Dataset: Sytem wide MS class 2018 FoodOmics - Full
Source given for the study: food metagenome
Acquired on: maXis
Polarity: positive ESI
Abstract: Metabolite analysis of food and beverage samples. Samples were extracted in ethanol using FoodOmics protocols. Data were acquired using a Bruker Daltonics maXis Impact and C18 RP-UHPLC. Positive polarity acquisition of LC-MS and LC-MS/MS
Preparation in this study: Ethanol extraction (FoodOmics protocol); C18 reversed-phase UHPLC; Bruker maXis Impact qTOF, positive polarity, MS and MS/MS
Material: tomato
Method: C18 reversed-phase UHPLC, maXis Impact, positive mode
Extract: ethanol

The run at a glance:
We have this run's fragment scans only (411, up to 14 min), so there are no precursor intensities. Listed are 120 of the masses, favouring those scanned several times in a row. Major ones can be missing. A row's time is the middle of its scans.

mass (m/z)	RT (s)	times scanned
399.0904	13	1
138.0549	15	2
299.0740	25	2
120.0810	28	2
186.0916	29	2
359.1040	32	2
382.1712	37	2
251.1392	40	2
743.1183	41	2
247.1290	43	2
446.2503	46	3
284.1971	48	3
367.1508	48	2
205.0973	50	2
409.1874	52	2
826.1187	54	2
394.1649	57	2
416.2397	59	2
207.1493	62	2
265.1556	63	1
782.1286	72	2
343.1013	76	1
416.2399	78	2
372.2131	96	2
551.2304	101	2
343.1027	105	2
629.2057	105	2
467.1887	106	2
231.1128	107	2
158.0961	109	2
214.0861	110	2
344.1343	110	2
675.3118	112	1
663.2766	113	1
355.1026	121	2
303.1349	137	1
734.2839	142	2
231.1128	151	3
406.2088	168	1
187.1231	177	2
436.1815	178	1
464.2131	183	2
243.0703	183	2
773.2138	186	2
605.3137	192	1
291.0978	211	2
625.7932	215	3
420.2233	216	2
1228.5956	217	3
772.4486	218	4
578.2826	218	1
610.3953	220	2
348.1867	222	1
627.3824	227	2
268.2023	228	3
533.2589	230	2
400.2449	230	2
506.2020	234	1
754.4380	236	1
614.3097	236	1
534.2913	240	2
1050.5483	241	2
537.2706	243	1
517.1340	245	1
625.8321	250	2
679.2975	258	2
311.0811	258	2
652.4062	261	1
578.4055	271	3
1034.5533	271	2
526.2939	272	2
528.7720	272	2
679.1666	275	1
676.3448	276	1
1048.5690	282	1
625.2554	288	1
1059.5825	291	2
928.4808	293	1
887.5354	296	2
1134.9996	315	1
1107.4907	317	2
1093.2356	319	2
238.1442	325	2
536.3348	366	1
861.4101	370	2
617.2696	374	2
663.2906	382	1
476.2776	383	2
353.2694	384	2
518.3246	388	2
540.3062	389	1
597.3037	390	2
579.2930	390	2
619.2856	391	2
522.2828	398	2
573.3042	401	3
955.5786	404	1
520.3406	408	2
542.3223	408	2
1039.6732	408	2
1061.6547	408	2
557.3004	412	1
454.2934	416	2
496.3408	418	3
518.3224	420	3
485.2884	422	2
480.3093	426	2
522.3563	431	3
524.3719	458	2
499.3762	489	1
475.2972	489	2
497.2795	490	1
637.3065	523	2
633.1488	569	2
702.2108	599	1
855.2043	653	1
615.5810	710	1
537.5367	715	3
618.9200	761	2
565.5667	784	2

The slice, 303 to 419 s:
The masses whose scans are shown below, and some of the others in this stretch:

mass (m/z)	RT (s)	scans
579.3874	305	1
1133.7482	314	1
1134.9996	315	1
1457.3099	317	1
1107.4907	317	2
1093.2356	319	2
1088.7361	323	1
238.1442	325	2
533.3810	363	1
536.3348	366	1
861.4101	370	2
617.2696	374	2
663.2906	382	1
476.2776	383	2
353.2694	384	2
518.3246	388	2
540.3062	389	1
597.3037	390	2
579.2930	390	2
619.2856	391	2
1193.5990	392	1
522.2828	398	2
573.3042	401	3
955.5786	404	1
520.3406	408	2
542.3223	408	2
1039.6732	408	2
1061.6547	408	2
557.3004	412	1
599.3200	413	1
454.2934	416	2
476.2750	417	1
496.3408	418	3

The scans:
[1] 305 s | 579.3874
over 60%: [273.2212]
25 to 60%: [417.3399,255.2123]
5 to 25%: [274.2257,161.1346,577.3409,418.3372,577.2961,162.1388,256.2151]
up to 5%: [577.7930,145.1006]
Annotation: Tentative composition C33H55O8+. A better scan would help confirm this.

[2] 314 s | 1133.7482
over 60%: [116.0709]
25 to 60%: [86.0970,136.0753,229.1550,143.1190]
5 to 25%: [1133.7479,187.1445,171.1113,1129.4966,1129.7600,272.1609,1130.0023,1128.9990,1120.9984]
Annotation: Low-mass fragments fit 116.0709 C5H10NO2+, 86.0970 C5H12N+. Often a marker: 86.0970 (leucine or isoleucine immonium); isomers are possible. No formula scored well. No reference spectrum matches.

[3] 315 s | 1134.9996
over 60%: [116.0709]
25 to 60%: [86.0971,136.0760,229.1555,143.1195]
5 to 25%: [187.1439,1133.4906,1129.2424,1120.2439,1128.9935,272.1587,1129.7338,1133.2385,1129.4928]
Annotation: Low-mass fragments fit 136.0760 C8H10NO+, 116.0709 C5H10NO2+, 86.0971 C5H12N+. Often a marker: 136.0760 (tyrosine immonium), 86.0971 (leucine or isoleucine immonium); isomers are possible. No formula scored well. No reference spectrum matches.

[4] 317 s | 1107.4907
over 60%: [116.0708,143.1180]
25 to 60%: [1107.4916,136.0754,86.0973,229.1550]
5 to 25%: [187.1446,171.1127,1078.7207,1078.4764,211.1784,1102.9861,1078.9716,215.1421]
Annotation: Low-mass fragments fit 143.1180 C7H15N2O+, 116.0708 C5H10NO2+. No formula scored well. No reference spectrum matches.

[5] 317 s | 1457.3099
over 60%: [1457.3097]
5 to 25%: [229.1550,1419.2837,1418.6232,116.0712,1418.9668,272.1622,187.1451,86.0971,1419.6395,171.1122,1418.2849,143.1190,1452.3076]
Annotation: Low-mass fragments fit 116.0712 C5H10NO2+, 86.0971 C5H12N+. Often a marker: 86.0971 (leucine or isoleucine immonium); isomers are possible. No formula scored well. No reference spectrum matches.

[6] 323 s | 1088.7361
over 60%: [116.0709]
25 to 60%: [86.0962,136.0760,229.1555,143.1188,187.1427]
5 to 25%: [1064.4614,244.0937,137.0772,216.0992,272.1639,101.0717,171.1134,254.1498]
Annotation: Low-mass fragments fit 171.1134 C8H15N2O2+, 136.0760 C8H10NO+, 116.0709 C5H10NO2+, 101.0717 C4H9N2O+, 86.0962 C5H12N+. Often a marker: 136.0760 (tyrosine immonium), 86.0962 (leucine or isoleucine immonium); isomers are possible. No formula scored well. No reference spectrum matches.

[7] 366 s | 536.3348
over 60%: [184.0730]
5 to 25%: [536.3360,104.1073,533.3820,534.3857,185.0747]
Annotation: Probably PC 18:1, C26H50NO8P, as [M+H]+. Confidence 0.87.
Peak assignments: 536.3360 = C26H51NO8P+ (precursor); 184.0730 = C5H15NO4P+; 104.1073 = C5H14NO+

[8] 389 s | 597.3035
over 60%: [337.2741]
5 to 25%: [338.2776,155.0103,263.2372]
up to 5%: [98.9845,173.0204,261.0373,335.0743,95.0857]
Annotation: A weak lead: LPI 18:2, C27H49O12P, [M+H]+. Confidence 0.67.
Peak assignments: 337.2741 = C21H37O3+; 263.2372 = C18H31O+; 261.0373 = C6H14O9P+; 173.0204 = C3H10O6P+; 155.0103 = C3H8O5P+; 98.9845 = H4O4P+

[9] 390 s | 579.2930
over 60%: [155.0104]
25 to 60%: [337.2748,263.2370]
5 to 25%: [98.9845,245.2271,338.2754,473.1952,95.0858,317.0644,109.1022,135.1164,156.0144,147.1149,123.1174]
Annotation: Comes out with scan 8, and together they fit one molecule, C27H49O12P, as [M+H]+ there and [M+H-H2O]+ here. That would make the ion C27H48O11P+.
Peak assignments: 337.2748 = C21H37O3+; 317.0644 = C9H18O10P+; 263.2370 = C18H31O+; 245.2271 = C18H29+; 155.0104 = C3H8O5P+; 135.1164 = C10H15+; 123.1174 = C9H15+; 109.1022 = C8H13+; 98.9845 = H4O4P+; 95.0858 = C7H11+

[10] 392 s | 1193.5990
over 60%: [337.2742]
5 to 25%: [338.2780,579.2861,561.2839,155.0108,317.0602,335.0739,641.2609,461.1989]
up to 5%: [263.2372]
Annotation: Elutes with scan 8, and the two masses fit one molecule, C27H49O12P, as [M+H]+ there and [2M+H]+ here. A weak lead: LPI 18:2, C27H49O12P, [2M+H]+. This ion alone may not settle the call. Confidence 0.63.
Peak assignments: 337.2742 = C21H37O3+; 335.0739 = C9H20O11P+; 263.2372 = C18H31O+; 155.0108 = C3H8O5P+

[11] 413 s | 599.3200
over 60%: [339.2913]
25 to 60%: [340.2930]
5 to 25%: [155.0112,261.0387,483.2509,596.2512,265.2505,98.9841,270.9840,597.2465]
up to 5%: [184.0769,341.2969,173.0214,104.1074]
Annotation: Ion formula C27H52O12P+; adduct and structure open.

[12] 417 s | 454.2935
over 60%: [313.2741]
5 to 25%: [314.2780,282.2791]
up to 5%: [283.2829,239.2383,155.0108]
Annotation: lysophosphatidylethanolamine; LPE 16:0; C21H44NO7P; [M+H]+.
Peak assignments: 313.2741 = C19H37O3+ loss of C2H8NO4P; 282.2791 = C18H36NO+ loss of C3H9O6P

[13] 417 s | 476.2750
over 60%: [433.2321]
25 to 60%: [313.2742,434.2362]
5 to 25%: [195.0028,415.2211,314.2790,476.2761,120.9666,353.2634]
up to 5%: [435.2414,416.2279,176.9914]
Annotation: Comes out with scan 12, and the two masses fit one molecule, C21H44NO7P, as [M+H]+ there and [M+Na]+ here. A weak lead: LPE 16:0, C21H44NO7P, [M+Na]+. Confidence 0.60.
Peak assignments: 476.2761 = C21H44NNaO7P+ (precursor); 433.2321 = C19H39NaO7P+ loss of C2H5N; 415.2211 = C19H37NaO6P+ loss of C2H7NO; 313.2742 = C19H37O3+ loss of C2H7NNaO4P; 195.0028 = C3H9NaO6P+

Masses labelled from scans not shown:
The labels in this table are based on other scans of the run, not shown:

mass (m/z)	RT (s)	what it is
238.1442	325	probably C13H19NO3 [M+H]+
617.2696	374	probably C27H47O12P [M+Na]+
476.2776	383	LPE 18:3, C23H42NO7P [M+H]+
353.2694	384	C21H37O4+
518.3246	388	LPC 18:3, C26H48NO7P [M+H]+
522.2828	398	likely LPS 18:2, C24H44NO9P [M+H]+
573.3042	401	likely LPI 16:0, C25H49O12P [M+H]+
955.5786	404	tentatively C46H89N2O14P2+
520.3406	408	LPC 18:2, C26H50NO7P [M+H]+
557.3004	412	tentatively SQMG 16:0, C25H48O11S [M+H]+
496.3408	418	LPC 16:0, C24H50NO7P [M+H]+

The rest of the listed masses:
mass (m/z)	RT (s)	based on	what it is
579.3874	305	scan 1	tentatively C33H55O8+
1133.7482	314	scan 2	unlabelled
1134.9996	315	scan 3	unlabelled
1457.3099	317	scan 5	unlabelled
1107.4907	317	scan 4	unlabelled
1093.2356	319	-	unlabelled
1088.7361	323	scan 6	unlabelled
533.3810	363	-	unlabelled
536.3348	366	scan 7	likely PC 18:1, C26H50NO8P [M+H]+
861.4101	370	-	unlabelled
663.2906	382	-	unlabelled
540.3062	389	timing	probably [M+Na]+ of the molecule that gives 518.3246 (LPC 18:3)
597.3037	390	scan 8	tentatively LPI 18:2, C27H49O12P [M+H]+
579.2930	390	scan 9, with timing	probably [M+H-H2O]+ of the molecule that gives 597.3037 (tentatively LPI 18:2)
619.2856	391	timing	probably [M+Na]+ of the molecule that gives 597.3037 (tentatively LPI 18:2)
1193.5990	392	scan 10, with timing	probably [2M+H]+ of the molecule that gives 597.3037 (tentatively LPI 18:2)
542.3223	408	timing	probably [M+Na]+ of the molecule that gives 520.3406 (LPC 18:2)
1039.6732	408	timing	probably [2M+H]+ of the molecule that gives 520.3406 (LPC 18:2)
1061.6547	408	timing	probably [2M+Na]+ of the molecule that gives 520.3406 (LPC 18:2)
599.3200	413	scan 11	probably C27H52O12P+
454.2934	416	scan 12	LPE 16:0, C21H44NO7P [M+H]+
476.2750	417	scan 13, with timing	probably [M+Na]+ of the molecule that gives 454.2934 (LPE 16:0)

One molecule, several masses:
- At 388 s, 2 masses probably come from one molecule, LPC 18:3 (C26H48NO7P): 518.3246 [M+H]+ and 540.3062 [M+Na]+.
- At 390 s, 4 masses probably come from one molecule, tentatively LPI 18:2 (C27H49O12P): 597.3037 [M+H]+, 619.2856 [M+Na]+, 579.2930 [M+H-H2O]+ and 1193.5990 [2M+H]+.
- At 408 s, 4 masses probably come from one molecule, LPC 18:2 (C26H50NO7P): 520.3406 [M+H]+, 542.3223 [M+Na]+, 1039.6732 [2M+H]+ and 1061.6547 [2M+Na]+.
- At 416 s, 2 masses probably come from one molecule, LPE 16:0 (C21H44NO7P): 454.2934 [M+H]+ and 476.2750 [M+Na]+.